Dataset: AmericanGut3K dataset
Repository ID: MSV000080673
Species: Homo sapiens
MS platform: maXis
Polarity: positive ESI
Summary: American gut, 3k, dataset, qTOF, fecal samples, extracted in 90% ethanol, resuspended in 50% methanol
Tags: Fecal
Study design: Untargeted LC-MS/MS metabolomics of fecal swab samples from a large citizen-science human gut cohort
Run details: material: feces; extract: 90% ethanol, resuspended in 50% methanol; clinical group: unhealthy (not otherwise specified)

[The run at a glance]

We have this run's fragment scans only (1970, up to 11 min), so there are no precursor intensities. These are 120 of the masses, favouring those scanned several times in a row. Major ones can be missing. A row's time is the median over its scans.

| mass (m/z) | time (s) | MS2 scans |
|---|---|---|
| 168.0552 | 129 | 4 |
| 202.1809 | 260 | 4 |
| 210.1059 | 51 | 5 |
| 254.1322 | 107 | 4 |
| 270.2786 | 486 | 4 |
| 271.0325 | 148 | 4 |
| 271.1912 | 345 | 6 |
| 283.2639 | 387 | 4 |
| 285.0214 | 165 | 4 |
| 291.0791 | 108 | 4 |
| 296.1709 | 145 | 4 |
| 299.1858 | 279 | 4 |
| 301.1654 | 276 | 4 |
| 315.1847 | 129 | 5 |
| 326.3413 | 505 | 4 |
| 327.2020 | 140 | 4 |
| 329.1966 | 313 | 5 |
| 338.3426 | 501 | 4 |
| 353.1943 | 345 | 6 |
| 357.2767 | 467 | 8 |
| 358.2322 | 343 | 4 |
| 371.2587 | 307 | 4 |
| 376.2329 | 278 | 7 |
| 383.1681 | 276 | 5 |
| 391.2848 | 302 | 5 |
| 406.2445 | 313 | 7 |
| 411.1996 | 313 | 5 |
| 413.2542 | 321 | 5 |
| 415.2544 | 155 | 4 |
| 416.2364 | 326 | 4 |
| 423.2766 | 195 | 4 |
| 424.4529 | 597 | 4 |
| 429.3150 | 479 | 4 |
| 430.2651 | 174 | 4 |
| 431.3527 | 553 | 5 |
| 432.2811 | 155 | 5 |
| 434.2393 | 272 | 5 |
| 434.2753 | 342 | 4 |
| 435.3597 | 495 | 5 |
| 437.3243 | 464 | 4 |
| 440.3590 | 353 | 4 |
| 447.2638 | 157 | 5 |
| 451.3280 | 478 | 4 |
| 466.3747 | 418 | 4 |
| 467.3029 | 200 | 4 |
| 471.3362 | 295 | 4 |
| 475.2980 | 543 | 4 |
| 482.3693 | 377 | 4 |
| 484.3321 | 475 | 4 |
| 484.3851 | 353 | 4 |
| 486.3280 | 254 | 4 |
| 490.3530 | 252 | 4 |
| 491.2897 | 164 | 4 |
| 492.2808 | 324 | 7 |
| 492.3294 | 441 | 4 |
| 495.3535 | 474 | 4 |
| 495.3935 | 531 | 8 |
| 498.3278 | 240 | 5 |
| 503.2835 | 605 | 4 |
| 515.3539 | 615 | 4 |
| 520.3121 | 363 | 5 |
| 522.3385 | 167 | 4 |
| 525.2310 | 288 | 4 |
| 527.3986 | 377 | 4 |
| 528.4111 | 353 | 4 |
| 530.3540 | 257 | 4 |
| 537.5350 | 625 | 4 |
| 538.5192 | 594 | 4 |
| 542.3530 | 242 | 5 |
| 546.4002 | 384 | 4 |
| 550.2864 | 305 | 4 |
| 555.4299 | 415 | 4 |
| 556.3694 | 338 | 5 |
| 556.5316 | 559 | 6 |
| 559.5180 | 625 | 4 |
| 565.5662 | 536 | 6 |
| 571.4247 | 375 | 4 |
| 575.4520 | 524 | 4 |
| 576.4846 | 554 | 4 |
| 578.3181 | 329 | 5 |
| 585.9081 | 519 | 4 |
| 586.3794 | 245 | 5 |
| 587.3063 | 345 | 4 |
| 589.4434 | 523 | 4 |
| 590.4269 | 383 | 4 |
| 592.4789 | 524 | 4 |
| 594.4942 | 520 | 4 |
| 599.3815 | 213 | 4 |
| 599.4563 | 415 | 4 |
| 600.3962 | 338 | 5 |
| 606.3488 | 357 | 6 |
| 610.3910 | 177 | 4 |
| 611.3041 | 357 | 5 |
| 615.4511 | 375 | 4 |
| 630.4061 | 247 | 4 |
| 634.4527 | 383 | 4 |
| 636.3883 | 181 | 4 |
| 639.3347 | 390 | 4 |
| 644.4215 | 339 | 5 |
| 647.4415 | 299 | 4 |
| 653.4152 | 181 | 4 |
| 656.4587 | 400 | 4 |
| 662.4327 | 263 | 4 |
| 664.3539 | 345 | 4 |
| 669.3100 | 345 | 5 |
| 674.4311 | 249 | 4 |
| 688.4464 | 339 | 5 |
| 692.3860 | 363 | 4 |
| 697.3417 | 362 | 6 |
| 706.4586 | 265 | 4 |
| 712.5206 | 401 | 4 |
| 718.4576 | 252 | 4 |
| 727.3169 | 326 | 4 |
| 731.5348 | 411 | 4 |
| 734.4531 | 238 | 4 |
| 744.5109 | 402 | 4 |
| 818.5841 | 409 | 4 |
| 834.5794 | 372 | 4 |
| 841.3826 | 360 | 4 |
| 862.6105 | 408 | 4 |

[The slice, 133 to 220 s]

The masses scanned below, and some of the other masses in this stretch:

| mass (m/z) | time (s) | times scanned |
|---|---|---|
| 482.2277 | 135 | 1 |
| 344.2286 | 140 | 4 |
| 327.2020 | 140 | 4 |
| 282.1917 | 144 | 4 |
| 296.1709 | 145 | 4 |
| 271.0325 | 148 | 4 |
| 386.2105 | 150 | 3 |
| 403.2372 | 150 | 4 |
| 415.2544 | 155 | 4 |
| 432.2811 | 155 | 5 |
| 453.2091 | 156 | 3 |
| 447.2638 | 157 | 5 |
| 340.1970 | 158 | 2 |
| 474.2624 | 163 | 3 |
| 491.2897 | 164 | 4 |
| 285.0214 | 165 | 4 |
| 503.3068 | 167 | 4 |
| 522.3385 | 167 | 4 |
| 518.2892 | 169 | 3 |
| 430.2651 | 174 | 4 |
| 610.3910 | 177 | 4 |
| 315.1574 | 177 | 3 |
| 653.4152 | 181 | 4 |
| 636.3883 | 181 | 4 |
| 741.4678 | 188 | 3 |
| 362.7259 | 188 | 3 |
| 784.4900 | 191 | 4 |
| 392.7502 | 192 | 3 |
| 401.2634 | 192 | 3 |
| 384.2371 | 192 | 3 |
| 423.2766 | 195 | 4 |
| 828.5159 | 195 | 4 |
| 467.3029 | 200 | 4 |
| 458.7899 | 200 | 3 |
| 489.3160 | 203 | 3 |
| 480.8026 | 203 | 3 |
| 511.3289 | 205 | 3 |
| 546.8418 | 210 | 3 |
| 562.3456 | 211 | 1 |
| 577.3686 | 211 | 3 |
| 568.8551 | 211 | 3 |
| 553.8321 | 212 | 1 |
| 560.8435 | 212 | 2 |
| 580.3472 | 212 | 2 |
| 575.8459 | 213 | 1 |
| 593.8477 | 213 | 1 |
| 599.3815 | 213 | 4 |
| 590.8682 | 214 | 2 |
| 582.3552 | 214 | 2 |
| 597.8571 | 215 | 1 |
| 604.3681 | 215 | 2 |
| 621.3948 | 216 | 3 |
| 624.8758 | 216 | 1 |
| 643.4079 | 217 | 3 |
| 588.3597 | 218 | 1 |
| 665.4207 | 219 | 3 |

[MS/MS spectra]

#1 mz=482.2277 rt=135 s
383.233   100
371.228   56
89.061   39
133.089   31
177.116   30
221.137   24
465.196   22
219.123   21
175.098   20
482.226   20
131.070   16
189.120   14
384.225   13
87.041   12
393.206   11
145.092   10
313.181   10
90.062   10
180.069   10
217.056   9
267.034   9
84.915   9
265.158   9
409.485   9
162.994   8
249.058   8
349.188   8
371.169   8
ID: Low-mass fragments fit 131.070 C6H11O3+, 89.061 C4H9O2+. Commonly read as 89.061 (polyethylene glycol unit), though other structures fit.

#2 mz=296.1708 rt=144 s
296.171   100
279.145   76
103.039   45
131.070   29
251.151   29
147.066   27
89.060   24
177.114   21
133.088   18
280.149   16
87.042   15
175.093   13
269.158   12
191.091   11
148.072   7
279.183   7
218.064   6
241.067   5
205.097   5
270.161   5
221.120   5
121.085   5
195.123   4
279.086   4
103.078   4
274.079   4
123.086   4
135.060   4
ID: The ion is C12H26NO7+. (p = 0.98).
Peaks:
m/z 89.060 C4H9O2+
m/z 103.039 C4H7O3+
m/z 121.085 C5H13O3+
m/z 131.070 C6H11O3+
m/z 191.091 C8H15O5+
m/z 195.123 C8H19O5+
m/z 269.158 C11H25O7+ (HCN lost)
m/z 279.145 C12H23O7+ (NH3 lost)
m/z 296.171 precursor

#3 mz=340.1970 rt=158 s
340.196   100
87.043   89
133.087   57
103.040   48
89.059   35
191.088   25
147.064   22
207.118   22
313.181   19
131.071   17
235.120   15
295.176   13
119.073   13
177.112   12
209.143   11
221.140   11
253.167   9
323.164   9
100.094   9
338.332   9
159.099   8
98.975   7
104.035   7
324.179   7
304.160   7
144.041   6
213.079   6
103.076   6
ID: The ion is C14H30NO8+. (p = 0.99).
Peaks:
m/z 87.043 C4H7O2+
m/z 89.059 C4H9O2+
m/z 103.076 C5H11O2+
m/z 147.064 C6H11O4+
m/z 221.140 C13H19NO2+•
m/z 235.120 C13H17NO3+•
m/z 295.176 C13H27O7+ (CH3NO lost)
m/z 340.196 precursor

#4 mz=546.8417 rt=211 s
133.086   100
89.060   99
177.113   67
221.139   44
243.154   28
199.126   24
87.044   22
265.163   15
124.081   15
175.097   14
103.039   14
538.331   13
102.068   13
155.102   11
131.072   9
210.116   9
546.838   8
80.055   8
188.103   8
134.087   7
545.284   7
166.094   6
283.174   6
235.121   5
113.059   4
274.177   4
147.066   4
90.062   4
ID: Low-mass fragments fit 103.039 C4H7O3+, 89.060 C4H9O2+, 87.044 C4H7O2+. Commonly read as 89.060 (polyethylene glycol unit), though other structures fit.

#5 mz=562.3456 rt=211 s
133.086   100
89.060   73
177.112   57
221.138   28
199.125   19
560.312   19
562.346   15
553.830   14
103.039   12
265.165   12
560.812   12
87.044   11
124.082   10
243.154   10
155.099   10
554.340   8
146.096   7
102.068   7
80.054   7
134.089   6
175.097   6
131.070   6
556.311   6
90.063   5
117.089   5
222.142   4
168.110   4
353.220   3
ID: Ion formula probably C24H52NO13+. (p = 0.54).
Structure candidates for C24H48O13 [M+NH4]+, most likely first:
COC(=O)CCOCCOCCOCCOCCOCCOCCOCCOCCOCCOCCO: 0.18
CCOC(=O)COCCOCCOCCOCCOCCOCCOCCOCCOCCOCCO (in silico): 0.05
something else: 0.77
Peaks:
m/z 87.044 C4H7O2+
m/z 89.060 C4H9O2+
m/z 103.039 C4H7O3+
m/z 131.070 C6H11O3+
m/z 175.097 C8H15O4+
m/z 221.138 C10H21O5+
m/z 265.165 C12H25O6+
m/z 562.346 precursor

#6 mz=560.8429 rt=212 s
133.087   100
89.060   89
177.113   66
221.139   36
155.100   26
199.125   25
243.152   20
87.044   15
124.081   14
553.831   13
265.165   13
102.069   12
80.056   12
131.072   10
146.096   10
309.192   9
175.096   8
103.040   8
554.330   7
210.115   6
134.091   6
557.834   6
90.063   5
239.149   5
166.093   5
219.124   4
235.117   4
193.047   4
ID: Low-mass fragments fit 146.096 C10H12N+, 103.040 C4H7O3+, 89.060 C4H9O2+, 87.044 C4H7O2+. Commonly read as 89.060 (polyethylene glycol unit), though other structures fit.

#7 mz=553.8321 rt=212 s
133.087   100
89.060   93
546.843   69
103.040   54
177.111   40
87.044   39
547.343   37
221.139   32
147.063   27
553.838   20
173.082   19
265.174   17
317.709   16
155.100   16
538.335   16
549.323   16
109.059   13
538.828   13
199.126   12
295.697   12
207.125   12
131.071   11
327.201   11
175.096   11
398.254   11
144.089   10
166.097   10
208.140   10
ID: Low-mass fragments fit 89.060 C4H9O2+, 87.044 C4H7O2+. Commonly read as 89.060 (polyethylene glycol unit), though other structures fit.

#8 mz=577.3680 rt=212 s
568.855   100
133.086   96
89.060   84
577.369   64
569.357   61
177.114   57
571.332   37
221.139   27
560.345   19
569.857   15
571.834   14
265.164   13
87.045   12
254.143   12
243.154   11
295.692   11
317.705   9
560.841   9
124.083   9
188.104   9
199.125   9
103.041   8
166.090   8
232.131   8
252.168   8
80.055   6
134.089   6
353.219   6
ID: Low-mass fragments fit 89.060 C4H9O2+, 87.045 C4H7O2+. Commonly read as 89.060 (polyethylene glycol unit), though other structures fit.

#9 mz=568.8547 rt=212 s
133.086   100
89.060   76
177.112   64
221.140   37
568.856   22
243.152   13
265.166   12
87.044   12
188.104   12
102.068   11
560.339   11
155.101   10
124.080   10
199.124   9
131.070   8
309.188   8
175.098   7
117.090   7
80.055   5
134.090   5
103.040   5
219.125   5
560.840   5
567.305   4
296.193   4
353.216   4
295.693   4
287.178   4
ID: Low-mass fragments fit 131.070 C6H11O3+, 89.060 C4H9O2+, 87.044 C4H7O2+. Commonly read as 89.060 (polyethylene glycol unit), though other structures fit.

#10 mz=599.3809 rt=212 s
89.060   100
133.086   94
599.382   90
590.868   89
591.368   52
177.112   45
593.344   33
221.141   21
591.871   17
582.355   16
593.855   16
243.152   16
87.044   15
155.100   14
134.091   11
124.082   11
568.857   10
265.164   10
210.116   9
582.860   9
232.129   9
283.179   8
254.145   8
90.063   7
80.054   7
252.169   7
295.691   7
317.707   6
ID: Neutral losses: NH3 to 582.355. Low-mass fragments fit 89.060 C4H9O2+, 87.044 C4H7O2+. Commonly read as 89.060 (polyethylene glycol unit), though other structures fit.

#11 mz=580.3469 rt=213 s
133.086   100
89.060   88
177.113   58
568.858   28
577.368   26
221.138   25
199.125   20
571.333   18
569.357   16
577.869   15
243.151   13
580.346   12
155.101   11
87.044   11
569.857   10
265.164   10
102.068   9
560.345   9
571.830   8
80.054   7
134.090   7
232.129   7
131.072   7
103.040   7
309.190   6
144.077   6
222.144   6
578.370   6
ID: Low-mass fragments fit 103.040 C4H7O3+, 89.060 C4H9O2+, 87.044 C4H7O2+. Commonly read as 89.060 (polyethylene glycol unit), though other structures fit.

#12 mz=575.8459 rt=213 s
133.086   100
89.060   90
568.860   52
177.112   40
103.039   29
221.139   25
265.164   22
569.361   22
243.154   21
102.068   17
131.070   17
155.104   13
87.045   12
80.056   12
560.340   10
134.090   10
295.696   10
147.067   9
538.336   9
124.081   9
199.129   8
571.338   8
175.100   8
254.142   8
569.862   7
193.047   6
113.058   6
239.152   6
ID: Low-mass fragments fit 131.070 C6H11O3+, 103.039 C4H7O3+, 89.060 C4H9O2+, 87.045 C4H7O2+. Commonly read as 89.060 (polyethylene glycol unit), though other structures fit.

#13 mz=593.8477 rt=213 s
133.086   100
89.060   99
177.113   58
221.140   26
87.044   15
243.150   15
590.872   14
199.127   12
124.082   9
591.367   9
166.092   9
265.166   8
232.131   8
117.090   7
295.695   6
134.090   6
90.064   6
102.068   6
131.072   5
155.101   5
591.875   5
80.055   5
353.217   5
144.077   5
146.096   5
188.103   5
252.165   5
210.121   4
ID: Low-mass fragments fit 89.060 C4H9O2+, 87.044 C4H7O2+. Commonly read as 89.060 (polyethylene glycol unit), though other structures fit.

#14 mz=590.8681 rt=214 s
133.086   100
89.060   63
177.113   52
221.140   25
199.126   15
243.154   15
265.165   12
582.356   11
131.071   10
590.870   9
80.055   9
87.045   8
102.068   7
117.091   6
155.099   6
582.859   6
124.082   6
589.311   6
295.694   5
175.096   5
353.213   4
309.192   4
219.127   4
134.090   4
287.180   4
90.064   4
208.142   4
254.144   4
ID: Low-mass fragments fit 131.071 C6H11O3+, 89.060 C4H9O2+, 87.045 C4H7O2+. Commonly read as 89.060 (polyethylene glycol unit), though other structures fit.

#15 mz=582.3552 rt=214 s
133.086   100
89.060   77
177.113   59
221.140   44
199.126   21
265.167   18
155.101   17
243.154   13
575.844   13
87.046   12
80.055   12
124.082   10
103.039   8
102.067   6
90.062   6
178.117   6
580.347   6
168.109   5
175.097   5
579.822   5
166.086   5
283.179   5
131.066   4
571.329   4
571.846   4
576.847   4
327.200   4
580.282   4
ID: Low-mass fragments fit 103.039 C4H7O3+, 89.060 C4H9O2+. Commonly read as 89.060 (polyethylene glycol unit), though other structures fit.

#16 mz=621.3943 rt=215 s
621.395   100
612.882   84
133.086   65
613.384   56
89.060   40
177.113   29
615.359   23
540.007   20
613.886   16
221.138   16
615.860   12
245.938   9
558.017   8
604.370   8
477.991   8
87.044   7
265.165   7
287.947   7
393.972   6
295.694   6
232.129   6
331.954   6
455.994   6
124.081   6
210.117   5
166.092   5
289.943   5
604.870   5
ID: Ion formula probably C30H57N2O11+. Another ion of the same compound would help confirm this.

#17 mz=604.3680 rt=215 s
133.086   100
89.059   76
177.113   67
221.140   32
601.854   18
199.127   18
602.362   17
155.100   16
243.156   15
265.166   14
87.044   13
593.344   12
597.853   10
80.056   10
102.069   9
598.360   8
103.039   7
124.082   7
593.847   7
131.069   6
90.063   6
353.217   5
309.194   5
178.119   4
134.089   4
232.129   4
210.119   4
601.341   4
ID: Ion formula probably C30H54NO11+. A better scan would help confirm this. (p = 0.80).
Peaks:
m/z 87.044 C4H7O2+
m/z 89.059 C4H9O2+
m/z 103.039 C4H7O3+
m/z 131.069 C6H11O3+
m/z 221.140 C13H19NO2+•
m/z 265.166 C15H23NO3+•
m/z 353.217 C16H33O8+

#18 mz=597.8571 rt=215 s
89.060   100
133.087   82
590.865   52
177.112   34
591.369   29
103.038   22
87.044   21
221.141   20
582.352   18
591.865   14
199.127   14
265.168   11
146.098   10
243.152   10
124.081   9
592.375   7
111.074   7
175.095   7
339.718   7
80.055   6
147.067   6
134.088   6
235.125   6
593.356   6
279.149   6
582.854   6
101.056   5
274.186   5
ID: Low-mass fragments fit 103.038 C4H7O3+, 89.060 C4H9O2+, 87.044 C4H7O2+. Commonly read as 89.060 (polyethylene glycol unit), though other structures fit.

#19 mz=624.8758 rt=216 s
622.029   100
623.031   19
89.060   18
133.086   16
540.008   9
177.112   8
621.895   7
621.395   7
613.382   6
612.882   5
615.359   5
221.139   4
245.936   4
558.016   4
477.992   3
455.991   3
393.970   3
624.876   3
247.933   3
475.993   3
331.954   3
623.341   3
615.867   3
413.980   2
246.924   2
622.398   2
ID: Low-mass fragments fit 89.060 C4H9O2+. Commonly read as 89.060 (polyethylene glycol unit), though other structures fit.

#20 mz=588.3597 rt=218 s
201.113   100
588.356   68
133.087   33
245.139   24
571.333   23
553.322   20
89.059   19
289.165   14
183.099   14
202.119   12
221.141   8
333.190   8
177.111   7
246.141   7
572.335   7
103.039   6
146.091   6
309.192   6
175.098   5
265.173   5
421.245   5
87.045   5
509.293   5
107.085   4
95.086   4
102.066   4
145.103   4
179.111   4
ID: The ion is C26H54NO13+. (p = 0.99).
Peaks:
m/z 87.045 C4H7O2+
m/z 89.059 C4H9O2+
m/z 95.086 C7H11+
m/z 103.039 C4H7O3+
m/z 107.085 C8H11+
m/z 201.113 C13H15NO+•
m/z 245.139 C12H21O5+
m/z 289.165 C14H25O6+
m/z 309.192 C14H29O7+
m/z 509.293 C24H45O11+
m/z 553.322 C26H49O12+ (H2O + NH3 lost)
m/z 571.333 C26H51O13+ (NH3 lost)
m/z 588.356 precursor

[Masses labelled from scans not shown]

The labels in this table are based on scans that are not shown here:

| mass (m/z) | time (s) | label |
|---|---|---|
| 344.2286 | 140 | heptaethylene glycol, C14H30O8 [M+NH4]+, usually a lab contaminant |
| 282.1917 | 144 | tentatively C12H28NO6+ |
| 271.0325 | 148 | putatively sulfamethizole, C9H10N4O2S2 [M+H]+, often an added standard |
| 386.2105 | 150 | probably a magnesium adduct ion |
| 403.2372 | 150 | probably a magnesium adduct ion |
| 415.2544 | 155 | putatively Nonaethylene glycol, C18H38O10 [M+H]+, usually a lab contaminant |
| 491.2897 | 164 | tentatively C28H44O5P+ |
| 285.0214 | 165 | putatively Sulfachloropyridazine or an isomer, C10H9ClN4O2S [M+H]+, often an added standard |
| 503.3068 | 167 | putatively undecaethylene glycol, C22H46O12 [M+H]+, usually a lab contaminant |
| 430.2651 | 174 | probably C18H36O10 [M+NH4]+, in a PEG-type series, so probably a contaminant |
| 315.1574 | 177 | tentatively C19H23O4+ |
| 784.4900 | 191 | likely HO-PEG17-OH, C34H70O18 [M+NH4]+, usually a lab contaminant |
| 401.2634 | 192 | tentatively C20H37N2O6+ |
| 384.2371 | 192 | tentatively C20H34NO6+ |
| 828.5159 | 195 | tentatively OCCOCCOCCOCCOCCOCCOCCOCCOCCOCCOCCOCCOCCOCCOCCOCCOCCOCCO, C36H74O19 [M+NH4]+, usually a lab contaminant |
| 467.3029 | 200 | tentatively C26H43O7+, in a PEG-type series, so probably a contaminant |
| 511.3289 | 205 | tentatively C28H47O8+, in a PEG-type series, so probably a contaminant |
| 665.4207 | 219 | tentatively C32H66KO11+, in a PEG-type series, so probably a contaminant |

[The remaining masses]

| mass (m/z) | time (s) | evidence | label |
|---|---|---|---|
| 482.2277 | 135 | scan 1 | unknown |
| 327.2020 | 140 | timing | probably [M+H]+ of the molecule that gives 344.2286 (heptaethylene glycol), usually a lab contaminant |
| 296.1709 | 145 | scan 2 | C12H26NO7+ |
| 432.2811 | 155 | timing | probably [M+NH4]+ of the molecule that gives 415.2544 (putatively Nonaethylene glycol), usually a lab contaminant |
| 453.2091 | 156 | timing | probably [M+K]+ of the molecule that gives 415.2544 (putatively Nonaethylene glycol), usually a lab contaminant |
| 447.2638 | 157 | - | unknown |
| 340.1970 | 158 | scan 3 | C14H30NO8+ |
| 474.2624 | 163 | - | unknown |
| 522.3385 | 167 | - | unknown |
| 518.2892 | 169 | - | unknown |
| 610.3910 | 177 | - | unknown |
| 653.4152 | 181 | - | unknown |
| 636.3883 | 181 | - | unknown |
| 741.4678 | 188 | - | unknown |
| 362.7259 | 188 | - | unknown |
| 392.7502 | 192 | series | likely a PEG-type polymer or detergent, in a series 44.026 Da apart in neutral mass |
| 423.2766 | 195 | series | likely a PEG-type polymer or detergent, in a series 44.026 Da apart in neutral mass |
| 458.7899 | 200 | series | likely a PEG-type polymer or detergent, in a series 44.026 Da apart in neutral mass |
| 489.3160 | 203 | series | likely a PEG-type polymer or detergent, in a series 44.026 Da apart in neutral mass |
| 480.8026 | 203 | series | likely a PEG-type polymer or detergent, in a series 44.026 Da apart in neutral mass |
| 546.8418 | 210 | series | likely a PEG-type polymer or detergent, in a series 44.026 Da apart in neutral mass |
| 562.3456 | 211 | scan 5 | tentatively C24H52NO13+, in a PEG-type series, so probably a contaminant |
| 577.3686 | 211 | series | likely a PEG-type polymer or detergent, in a series 44.026 Da apart in neutral mass |
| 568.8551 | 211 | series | likely a PEG-type polymer or detergent, in a series 44.026 Da apart in neutral mass |
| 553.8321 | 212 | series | likely a PEG-type polymer or detergent, in a series 44.026 Da apart in neutral mass |
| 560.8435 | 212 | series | likely a PEG-type polymer or detergent, in a series 44.026 Da apart in neutral mass |
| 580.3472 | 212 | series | likely a PEG-type polymer or detergent, in a series 44.026 Da apart in neutral mass |
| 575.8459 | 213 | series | likely a PEG-type polymer or detergent, in a series 44.026 Da apart in neutral mass |
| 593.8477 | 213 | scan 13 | unknown |
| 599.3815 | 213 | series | likely a PEG-type polymer or detergent, in a series 44.026 Da apart in neutral mass |
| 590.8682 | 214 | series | likely a PEG-type polymer or detergent, in a series 44.026 Da apart in neutral mass |
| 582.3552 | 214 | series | likely a PEG-type polymer or detergent, in a series 44.026 Da apart in neutral mass |
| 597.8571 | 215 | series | likely a PEG-type polymer or detergent, in a series 44.026 Da apart in neutral mass |
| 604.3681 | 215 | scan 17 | tentatively C30H54NO11+, in a PEG-type series, so probably a contaminant |
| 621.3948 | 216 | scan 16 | tentatively C30H57N2O11+ |
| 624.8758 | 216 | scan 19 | unknown |
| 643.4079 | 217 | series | likely a PEG-type polymer or detergent, in a series 44.026 Da apart in neutral mass |
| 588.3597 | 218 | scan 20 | C26H54NO13+ |

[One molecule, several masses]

- At 140 s, 2 masses probably come from one molecule, heptaethylene glycol (C14H30O8), usually a lab contaminant: 344.2286 [M+NH4]+ and 327.2020 [M+H]+.
- At 155 s, 3 masses probably come from one molecule, putatively Nonaethylene glycol (C18H38O10), usually a lab contaminant: 415.2544 [M+H]+, 432.2811 [M+NH4]+ and 453.2091 [M+K]+.